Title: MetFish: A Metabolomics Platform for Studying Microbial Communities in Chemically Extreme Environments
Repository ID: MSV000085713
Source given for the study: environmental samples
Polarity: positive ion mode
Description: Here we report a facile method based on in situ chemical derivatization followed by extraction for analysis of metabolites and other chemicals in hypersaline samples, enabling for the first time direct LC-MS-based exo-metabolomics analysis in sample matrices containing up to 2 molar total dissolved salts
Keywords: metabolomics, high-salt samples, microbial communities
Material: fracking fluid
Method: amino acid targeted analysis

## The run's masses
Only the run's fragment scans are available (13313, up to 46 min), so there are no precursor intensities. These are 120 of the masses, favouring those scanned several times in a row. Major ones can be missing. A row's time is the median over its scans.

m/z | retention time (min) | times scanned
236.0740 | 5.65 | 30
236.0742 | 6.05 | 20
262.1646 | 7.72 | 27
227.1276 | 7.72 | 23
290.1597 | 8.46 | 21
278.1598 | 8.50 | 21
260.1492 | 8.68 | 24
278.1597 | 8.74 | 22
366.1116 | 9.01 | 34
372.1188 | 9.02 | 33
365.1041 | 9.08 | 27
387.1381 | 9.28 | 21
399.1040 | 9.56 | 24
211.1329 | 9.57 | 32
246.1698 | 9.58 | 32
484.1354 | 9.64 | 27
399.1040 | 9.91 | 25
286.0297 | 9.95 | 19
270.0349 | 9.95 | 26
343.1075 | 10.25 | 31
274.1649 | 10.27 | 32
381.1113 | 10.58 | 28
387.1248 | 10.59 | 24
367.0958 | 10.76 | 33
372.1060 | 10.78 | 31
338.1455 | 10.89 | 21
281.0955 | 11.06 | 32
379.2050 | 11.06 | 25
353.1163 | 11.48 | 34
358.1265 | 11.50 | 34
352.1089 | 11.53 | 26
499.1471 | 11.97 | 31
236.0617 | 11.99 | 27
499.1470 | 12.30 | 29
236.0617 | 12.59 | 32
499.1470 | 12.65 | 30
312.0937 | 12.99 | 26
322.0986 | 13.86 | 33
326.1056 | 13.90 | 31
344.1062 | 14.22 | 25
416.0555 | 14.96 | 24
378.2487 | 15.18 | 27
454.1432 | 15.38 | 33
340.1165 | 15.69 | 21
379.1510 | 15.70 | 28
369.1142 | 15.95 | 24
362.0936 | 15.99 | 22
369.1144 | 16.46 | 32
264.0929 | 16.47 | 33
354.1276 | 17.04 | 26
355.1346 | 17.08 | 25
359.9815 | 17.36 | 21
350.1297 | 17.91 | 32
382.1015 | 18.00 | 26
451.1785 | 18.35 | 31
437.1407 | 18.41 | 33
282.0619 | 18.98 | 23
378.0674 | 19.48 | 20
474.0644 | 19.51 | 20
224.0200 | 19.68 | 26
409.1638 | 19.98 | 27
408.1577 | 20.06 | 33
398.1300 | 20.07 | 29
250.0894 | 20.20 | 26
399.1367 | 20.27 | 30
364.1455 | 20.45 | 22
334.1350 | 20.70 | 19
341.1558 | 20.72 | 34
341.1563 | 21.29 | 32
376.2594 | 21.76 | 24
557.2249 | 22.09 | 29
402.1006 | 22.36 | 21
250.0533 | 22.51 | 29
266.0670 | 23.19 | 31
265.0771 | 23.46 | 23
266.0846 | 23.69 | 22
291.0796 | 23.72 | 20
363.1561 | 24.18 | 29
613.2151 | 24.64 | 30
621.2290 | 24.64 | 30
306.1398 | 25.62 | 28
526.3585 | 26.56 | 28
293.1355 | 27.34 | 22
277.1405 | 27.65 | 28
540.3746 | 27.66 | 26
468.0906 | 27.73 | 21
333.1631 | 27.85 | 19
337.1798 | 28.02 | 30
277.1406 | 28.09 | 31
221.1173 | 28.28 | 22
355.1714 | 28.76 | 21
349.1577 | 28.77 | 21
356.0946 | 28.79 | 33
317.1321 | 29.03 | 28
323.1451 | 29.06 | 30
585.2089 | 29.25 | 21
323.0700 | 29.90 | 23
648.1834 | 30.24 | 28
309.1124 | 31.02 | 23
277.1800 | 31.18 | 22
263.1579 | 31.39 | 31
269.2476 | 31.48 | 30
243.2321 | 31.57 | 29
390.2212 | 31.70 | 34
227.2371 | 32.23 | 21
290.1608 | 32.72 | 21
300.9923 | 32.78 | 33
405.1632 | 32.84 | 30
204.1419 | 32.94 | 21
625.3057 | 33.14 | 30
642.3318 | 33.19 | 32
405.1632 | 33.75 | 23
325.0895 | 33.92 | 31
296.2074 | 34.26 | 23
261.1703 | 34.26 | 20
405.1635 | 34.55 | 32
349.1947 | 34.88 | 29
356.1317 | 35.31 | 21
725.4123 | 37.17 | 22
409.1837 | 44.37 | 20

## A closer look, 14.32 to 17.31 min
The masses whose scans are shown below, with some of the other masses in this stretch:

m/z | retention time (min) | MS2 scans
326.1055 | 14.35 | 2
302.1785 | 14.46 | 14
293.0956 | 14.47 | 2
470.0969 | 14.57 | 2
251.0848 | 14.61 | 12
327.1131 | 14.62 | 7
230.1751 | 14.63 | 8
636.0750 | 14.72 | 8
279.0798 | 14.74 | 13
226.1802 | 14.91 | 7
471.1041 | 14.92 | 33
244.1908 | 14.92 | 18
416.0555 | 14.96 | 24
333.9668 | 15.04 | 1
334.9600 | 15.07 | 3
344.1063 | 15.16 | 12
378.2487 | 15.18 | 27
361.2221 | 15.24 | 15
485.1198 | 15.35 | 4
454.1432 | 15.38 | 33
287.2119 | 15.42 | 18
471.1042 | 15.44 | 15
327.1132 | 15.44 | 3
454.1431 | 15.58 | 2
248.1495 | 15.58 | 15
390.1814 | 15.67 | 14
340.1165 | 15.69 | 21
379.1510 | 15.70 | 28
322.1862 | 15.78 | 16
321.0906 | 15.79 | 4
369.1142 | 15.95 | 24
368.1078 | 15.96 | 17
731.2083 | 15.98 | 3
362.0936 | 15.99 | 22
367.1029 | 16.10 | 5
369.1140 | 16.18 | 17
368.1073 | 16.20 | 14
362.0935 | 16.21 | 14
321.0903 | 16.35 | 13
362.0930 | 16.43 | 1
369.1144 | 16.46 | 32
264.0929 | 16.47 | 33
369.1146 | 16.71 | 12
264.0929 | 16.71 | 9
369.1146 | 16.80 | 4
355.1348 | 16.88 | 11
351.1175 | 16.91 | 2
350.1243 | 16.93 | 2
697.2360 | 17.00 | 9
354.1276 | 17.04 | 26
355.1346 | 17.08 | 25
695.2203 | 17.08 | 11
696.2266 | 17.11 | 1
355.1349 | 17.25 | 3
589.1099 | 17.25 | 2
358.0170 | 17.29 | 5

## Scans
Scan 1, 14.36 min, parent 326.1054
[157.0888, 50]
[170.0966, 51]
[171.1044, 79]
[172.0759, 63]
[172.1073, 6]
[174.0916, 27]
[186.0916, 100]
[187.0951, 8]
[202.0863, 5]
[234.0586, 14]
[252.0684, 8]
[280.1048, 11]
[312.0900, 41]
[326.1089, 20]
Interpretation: Likely formula C15H19NO5S ([M+H]+, ion C15H20NO5S+). (p = 0.78).
Annotated peaks: 157.0888: C11H11N+•; 172.0759: C11H10NO+; 174.0916: C11H12NO+; 186.0916: C12H12NO+; 202.0863: C12H12NO2+; 234.0586: C12H12NO2S+ (C3H8O3 lost); 326.1089: precursor
Candidates for C15H19NO5S [M+H]+, with the chance of each: CN(C)c1cccc2c(S(=O)(=O)OCC(O)CO)cccc12 (in silico) (0.13); not listed (0.87)

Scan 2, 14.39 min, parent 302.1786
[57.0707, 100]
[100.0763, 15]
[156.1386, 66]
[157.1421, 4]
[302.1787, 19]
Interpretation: Ion formula probably C15H28NO3S+. (p = 0.76).
Annotated peaks: 57.0707: C4H9+; 100.0763: C5H10NO+; 156.1386: C9H18NO+; 302.1787: precursor

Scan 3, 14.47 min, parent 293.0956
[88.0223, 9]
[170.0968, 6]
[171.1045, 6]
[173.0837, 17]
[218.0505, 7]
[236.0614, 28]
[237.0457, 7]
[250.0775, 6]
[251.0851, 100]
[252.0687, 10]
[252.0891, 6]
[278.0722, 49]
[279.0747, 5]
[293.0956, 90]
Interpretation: Tentatively N-[5-(dimethylamino)naphthalen-1-yl]sulfonylacetamide, CC(=O)NS(=O)(=O)c1cccc2c(N(C)C)cccc12 (C14H16N2O3S, [M+H]+). (p = 0.60). Class: Naphthalenes.
Annotated peaks: 88.0223: C3H6NS+; 173.0837: C11H11NO+•; 251.0851: C12H15N2O2S+ (C2H2O lost); 278.0722: C13H14N2O3S+•; 293.0956: precursor
Candidates for C14H16N2O3S [M+H]+, with the chance of each: N-[5-(dimethylamino)naphthalen-1-yl]sulfonylacetamide, CC(=O)NS(=O)(=O)c1cccc2c(N(C)C)cccc12 (0.60); not listed (0.40)

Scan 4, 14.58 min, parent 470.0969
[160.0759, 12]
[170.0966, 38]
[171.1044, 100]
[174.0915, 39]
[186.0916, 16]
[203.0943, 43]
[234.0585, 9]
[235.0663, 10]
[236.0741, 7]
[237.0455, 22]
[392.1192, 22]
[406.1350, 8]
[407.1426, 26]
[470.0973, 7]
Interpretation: Reads as calcium adduct ion (CaC15H27N2O10Cl+). (p = 0.55)

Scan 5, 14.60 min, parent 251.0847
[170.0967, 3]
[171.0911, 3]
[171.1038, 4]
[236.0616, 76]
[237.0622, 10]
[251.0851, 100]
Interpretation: Likely Dansylamide, CN(C)c1cccc2c(S(N)(=O)=O)cccc12 (C12H14N2O2S, [M+H]+). (p = 0.78).
Annotated peaks: 236.0616: C11H12N2O2S+•; 251.0851: precursor
Candidates for C12H14N2O2S [M+H]+, with the chance of each: Dansylamide, CN(C)c1cccc2c(S(N)(=O)=O)cccc12 (0.78); not listed (0.22)

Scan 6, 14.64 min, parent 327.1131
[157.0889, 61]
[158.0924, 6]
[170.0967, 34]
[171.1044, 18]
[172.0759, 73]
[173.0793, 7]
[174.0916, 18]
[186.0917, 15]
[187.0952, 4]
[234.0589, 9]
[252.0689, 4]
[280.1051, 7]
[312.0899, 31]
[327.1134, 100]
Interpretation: Small ions: 174.0916 C11H12NO+, 172.0759 C11H10NO+. Formula candidates: C21H15N2O2+ 0.75. Top candidate: [M+H]+ of C21H14N2O2.

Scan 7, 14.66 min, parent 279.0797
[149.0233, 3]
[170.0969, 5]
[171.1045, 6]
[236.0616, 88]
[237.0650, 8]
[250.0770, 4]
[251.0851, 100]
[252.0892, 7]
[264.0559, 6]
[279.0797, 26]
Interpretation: Likely N-[5-(dimethylamino)naphthalen-1-yl]sulfonylformamide, CN(C)c1cccc2c(S(=O)(=O)NC=O)cccc12 (C13H14N2O3S, [M+H]+). (p = 0.72). Class: Naphthalenes.
Annotated peaks: 236.0616: C11H12N2O2S+•; 251.0851: C12H15N2O2S+ (CO lost); 279.0797: precursor
Candidates for C13H14N2O3S [M+H]+, with the chance of each: N-[5-(dimethylamino)naphthalen-1-yl]sulfonylformamide, CN(C)c1cccc2c(S(=O)(=O)NC=O)cccc12 (0.72); not listed (0.28)

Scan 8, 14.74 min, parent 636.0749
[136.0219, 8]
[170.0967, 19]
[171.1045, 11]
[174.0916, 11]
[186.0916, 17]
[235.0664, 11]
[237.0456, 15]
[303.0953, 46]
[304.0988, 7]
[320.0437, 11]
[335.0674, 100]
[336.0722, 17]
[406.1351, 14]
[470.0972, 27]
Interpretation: Small ions: 174.0916 C11H12NO+.

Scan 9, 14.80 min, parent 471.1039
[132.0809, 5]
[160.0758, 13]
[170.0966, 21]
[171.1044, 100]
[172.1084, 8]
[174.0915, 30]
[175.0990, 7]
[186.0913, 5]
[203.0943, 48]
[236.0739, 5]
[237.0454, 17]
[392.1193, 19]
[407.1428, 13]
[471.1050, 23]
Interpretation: Small ions: 132.0809 C9H10N+.

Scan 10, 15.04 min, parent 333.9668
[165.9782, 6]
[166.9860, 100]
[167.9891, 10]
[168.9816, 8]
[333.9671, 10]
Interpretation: Likely inorganic or metal-containing ion. (p = 0.80)

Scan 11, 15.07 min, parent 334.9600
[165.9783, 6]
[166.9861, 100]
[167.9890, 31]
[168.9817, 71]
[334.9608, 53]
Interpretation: Likely inorganic or metal-containing ion. (p = 0.80)

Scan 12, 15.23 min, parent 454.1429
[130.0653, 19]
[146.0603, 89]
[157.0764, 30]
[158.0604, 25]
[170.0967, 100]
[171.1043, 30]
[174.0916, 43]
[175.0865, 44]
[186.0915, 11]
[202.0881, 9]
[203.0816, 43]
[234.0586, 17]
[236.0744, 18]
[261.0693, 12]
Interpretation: Likely formula C23H23N3O5S ([M+H]+, ion C23H24N3O5S+). (p = 0.87).
Annotated peaks: 130.0653: C9H8N+; 146.0603: C9H8NO+; 157.0764: C10H9N2+; 158.0604: C10H8NO+; 174.0916: C11H12NO+; 175.0865: C10H11N2O+; 186.0915: C12H12NO+; 202.0881: C12H12NO2+; 203.0816: C11H11N2O2+; 234.0586: C12H12NO2S+; 236.0744: C12H14NO2S+
Candidates for C23H23N3O5S [M+H]+, with the chance of each: CN(C)c1cccc2c(S(=O)(=O)NC(Cc3c[nH]c4ccc(O)cc34)C(=O)O)cccc12 (in silico) (0.11); not listed (0.89)

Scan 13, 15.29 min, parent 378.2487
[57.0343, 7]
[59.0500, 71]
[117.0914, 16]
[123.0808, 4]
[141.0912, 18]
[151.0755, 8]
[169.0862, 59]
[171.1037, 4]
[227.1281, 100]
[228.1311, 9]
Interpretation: Likely formula C18H32O7 ([M+NH4]+, ion C18H36NO7+). (p = 0.75).
Annotated peaks: 57.0343: C3H5O+; 59.0500: C3H7O+; 117.0914: C6H13O2+; 141.0912: C8H13O2+; 151.0755: C9H11O2+; 169.0862: C9H13O3+

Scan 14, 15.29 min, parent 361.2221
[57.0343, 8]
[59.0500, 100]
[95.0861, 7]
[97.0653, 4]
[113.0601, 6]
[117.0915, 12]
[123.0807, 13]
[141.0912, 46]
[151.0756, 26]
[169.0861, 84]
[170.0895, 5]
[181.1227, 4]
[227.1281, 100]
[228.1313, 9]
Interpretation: Comes out with scan 13, and together they fit one molecule, C18H32O7, as [M+NH4]+ there and [M+H]+ here. So this ion is probably C18H33O7+.
Annotated peaks: 57.0343: C3H5O+; 59.0500: C3H7O+; 95.0861: C7H11+; 113.0601: C6H9O2+; 117.0915: C6H13O2+; 123.0807: C8H11O+; 141.0912: C8H13O2+; 151.0756: C9H11O2+; 169.0861: C9H13O3+; 227.1281: C12H19O4+

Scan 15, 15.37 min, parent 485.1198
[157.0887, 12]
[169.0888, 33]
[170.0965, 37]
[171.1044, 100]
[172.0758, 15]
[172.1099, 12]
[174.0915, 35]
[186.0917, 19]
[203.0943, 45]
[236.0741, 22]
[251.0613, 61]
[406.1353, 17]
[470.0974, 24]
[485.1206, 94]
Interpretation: Ion formula probably C24H25N2O5S2+. (p = 0.53).
Annotated peaks: 157.0887: C11H11N+•; 169.0888: C12H11N+•; 172.0758: C11H10NO+; 174.0915: C11H12NO+; 186.0917: C12H12NO+; 203.0943: C12H13NO2+•; 236.0741: C12H14NO2S+; 406.1353: C23H22N2O3S+•; 470.0974: C23H22N2O5S2+•; 485.1206: precursor

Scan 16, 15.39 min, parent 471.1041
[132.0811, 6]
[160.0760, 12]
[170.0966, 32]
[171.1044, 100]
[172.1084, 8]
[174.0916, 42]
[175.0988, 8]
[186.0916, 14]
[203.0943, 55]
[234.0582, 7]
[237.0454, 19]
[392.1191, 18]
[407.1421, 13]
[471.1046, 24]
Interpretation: Small ions: 174.0916 C11H12NO+, 160.0760 C10H10NO+, 132.0811 C9H10N+.

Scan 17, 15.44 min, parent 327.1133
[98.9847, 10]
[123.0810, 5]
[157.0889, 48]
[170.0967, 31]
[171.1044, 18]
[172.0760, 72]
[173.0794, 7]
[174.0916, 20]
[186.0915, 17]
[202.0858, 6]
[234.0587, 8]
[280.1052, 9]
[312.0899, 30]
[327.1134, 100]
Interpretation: Small ions: 174.0916 C11H12NO+, 172.0760 C11H10NO+, 123.0810 C8H11O+. Formula candidates: C21H15N2O2+ 0.63. Top candidate: [M+H]+ of C21H14N2O2.

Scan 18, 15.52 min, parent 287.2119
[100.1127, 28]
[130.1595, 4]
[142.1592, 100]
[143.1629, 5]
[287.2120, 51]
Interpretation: Tentatively 2-(dibutylamino)-1-(1H-indol-3-yl)ethanone, CCCCN(CCCC)CC(=O)c1c[nH]c2ccccc12 (C18H26N2O, [M+H]+). (p = 0.67). Class: Indoles and derivatives.
Annotated peaks: 100.1127: C6H14N+; 142.1592: C9H20N+; 287.2120: precursor
Candidates for C18H26N2O [M+H]+, with the chance of each: 2-(dibutylamino)-1-(1H-indol-3-yl)ethanone, CCCCN(CCCC)CC(=O)c1c[nH]c2ccccc12 (0.67); 2-[bis(2-methylpropyl)amino]-1-(1H-indol-3-yl)ethanone, CC(C)CN(CC(=O)c1c[nH]c2ccccc12)CC(C)C (0.07); not listed (0.26)

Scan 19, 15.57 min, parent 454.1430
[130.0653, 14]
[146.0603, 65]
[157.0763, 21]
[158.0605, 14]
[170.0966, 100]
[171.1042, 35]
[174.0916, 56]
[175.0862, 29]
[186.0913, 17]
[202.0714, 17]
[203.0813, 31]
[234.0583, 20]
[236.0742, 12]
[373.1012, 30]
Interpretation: Likely formula C23H23N3O5S ([M+H]+, ion C23H24N3O5S+). (p = 0.87).
Annotated peaks: 130.0653: C9H8N+; 146.0603: C9H8NO+; 157.0763: C10H9N2+; 158.0605: C10H8NO+; 174.0916: C11H12NO+; 186.0913: C12H12NO+; 202.0714: C8H12NO5+; 236.0742: C12H14NO2S+; 373.1012: C22H17N2O2S+
Candidates for C23H23N3O5S [M+H]+, with the chance of each: CN(C)c1cccc2c(S(=O)(=O)NC(Cc3c[nH]c4ccc(O)cc34)C(=O)O)cccc12 (in silico) (0.11); not listed (0.89)

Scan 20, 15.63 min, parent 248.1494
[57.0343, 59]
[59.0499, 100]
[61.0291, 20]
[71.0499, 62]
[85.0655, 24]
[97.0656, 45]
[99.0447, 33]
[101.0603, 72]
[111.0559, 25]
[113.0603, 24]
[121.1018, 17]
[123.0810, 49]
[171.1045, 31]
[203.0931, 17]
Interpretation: Likely formula C11H18O5 ([M+NH4]+, ion C11H22NO5+). (p = 0.87).
Annotated peaks: 57.0343: C3H5O+; 59.0499: C3H7O+; 61.0291: C2H5O2+; 71.0499: C4H7O+; 85.0655: C5H9O+; 97.0656: C6H9O+; 99.0447: C5H7O2+; 101.0603: C5H9O2+; 113.0603: C6H9O2+; 121.1018: C9H13+; 123.0810: C8H11O+; 203.0931: C9H15O5+ (C2H7N lost)

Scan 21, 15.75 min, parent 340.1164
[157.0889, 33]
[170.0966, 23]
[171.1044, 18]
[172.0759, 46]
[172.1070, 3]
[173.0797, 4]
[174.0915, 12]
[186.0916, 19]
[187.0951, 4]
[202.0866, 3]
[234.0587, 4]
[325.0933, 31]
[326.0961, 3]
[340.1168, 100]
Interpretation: Small ions: 172.0759 C11H10NO+.

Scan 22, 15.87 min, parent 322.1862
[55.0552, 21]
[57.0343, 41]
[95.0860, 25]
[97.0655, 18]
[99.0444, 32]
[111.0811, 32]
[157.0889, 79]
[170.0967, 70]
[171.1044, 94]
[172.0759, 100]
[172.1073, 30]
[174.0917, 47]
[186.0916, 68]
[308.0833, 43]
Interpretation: Ion formula probably C14H28NO7+. (p = 0.66).
Annotated peaks: 55.0552: C4H7+; 57.0343: C3H5O+; 95.0860: C7H11+; 97.0655: C6H9O+; 99.0444: C5H7O2+; 111.0811: C7H11O+; 157.0889: C11H11N+•; 172.0759: C11H10NO+; 174.0917: C11H12NO+

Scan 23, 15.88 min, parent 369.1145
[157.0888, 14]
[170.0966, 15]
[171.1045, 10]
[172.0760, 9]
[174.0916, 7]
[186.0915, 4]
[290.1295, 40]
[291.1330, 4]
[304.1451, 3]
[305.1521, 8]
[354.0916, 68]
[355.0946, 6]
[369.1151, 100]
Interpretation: No confident match or formula.

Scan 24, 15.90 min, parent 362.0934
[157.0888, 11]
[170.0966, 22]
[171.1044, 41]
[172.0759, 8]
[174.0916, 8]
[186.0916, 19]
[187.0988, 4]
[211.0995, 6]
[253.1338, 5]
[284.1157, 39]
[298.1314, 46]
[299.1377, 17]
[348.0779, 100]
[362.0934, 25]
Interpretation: Ion formula probably C15H16N5O4S+. (p = 0.55).
Annotated peaks: 157.0888: C11H11N+•; 172.0759: C11H10NO+; 174.0916: C11H12NO+; 186.0916: C12H12NO+; 211.0995: C12H11N4+; 284.1157: C14H14N5O2+ (CH2O2S lost); 298.1314: C15H16N5O2+ (O2S lost); 348.0779: C14H14N5O4S+ (CH2 lost); 362.0934: precursor
Candidates for C15H15N5O4S [M+H]+, with the chance of each: CN(C)c1cccc2c(S(=O)(=O)Nc3n[nH]c(C(=O)O)n3)cccc12 (in silico) (0.10); not listed (0.90)

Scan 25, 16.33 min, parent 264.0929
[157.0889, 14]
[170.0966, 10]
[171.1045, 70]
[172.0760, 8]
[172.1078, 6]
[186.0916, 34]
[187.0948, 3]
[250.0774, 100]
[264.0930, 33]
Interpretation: No annotation.

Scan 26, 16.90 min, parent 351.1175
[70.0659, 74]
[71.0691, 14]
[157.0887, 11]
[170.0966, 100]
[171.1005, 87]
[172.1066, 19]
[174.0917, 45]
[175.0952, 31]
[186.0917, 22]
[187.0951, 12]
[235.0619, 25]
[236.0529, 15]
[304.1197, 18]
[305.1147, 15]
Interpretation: Small ions: 174.0917 C11H12NO+, 70.0659 C4H8N+. Possible markers: 70.0659 (proline immonium).

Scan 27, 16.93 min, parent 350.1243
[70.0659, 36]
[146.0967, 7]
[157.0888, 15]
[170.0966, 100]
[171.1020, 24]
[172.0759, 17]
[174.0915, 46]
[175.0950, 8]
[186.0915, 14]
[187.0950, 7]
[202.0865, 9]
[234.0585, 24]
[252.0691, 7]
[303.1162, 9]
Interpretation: Ion formula probably C17H21N2O4S+. The selected precursor is its M+1 isotope peak. (p = 0.64)

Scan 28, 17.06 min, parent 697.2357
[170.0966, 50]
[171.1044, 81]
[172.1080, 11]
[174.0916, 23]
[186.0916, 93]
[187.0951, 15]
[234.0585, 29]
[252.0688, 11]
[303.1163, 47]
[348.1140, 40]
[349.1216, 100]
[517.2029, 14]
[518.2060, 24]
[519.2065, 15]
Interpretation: Likely formula C17H20N2O4S ([2M+H]+, ion C34H41N4O8S2+). Another ion of the same compound would help confirm this. (p = 0.81).
Annotated peaks: 174.0916: C11H12NO+; 186.0916: C12H12NO+; 234.0585: C12H12NO2S+; 303.1163: C8H23N4O4S2+; 348.1140: C23H14N3O+; 349.1216: C9H25N4O6S2+; 517.2029: C26H33N2O7S+; 518.2060: C27H36NO5S2+

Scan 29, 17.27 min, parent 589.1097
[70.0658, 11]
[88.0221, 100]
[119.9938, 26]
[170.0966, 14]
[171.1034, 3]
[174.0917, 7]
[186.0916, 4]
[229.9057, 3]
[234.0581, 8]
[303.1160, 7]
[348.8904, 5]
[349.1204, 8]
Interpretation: Small ions: 174.0917 C11H12NO+, 70.0658 C4H8N+.

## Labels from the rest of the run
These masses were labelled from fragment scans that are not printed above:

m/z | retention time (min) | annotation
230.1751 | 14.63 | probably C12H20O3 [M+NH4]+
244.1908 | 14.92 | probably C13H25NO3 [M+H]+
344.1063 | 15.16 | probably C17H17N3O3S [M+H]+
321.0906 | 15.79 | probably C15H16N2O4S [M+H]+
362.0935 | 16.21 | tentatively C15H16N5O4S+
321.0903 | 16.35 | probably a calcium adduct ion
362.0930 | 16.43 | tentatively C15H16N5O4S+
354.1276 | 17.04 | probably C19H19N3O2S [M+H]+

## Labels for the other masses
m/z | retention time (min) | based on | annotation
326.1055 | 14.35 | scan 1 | probably C15H19NO5S [M+H]+
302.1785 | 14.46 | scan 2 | tentatively C15H28NO3S+
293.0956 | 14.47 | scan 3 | tentatively N-[5-(dimethylamino)naphthalen-1-yl]sulfonylacetamide, C14H16N2O3S [M+H]+
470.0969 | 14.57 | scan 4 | probably a calcium adduct ion
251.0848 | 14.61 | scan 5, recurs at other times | likely Dansylamide, C12H14N2O2S [M+H]+ (perhaps background, or a peak's tail)
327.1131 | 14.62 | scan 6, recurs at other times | no label (perhaps background, or a peak's tail)
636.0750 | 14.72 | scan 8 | no label
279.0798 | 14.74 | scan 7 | likely N-[5-(dimethylamino)naphthalen-1-yl]sulfonylformamide, C13H14N2O3S [M+H]+
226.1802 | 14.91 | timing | probably [M+H-H2O]+ of the molecule that gives 244.1908 (C13H25NO3)
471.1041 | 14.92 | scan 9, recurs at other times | no label (perhaps background, or a peak's tail)
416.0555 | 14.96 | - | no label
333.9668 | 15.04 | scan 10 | probably an inorganic or metal-containing ion
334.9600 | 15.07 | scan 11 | probably an inorganic or metal-containing ion
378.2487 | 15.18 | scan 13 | probably C18H32O7 [M+NH4]+
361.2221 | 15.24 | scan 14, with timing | probably [M+H]+ of the molecule that gives 378.2487 (C18H32O7)
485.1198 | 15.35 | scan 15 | tentatively C24H25N2O5S2+
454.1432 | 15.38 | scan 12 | probably C23H23N3O5S [M+H]+
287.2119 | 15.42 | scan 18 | tentatively 2-(dibutylamino)-1-(1H-indol-3-yl)ethanone, C18H26N2O [M+H]+
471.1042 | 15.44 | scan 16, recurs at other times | no label (perhaps background, or a peak's tail)
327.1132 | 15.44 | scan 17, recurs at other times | no label (perhaps background, or a peak's tail)
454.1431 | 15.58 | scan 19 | probably C23H23N3O5S [M+H]+
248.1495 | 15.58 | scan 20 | probably C11H18O5 [M+NH4]+
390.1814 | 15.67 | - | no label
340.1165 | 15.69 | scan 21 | no label
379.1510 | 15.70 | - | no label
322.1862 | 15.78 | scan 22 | tentatively C14H28NO7+
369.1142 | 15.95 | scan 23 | no label
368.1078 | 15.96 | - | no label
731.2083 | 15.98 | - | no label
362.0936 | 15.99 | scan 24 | tentatively C15H16N5O4S+
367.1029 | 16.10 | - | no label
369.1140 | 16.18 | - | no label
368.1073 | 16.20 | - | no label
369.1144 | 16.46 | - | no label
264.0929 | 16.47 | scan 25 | no label
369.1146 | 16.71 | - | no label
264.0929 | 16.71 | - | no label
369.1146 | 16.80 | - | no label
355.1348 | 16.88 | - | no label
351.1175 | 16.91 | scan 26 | no label
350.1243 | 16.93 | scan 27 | perhaps an isotope peak of C17H21N2O4S+
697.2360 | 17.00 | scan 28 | probably C17H20N2O4S [2M+H]+
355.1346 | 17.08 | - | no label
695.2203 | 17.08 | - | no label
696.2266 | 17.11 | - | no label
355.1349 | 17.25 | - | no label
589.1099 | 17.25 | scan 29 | no label
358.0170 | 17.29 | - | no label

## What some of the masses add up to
- At 14.92 min, 2 masses probably come from one molecule, C13H25NO3: 244.1908 [M+H]+ and 226.1802 [M+H-H2O]+.
- At 15.18 min, 2 masses probably come from one molecule, C18H32O7: 378.2487 [M+NH4]+ and 361.2221 [M+H]+.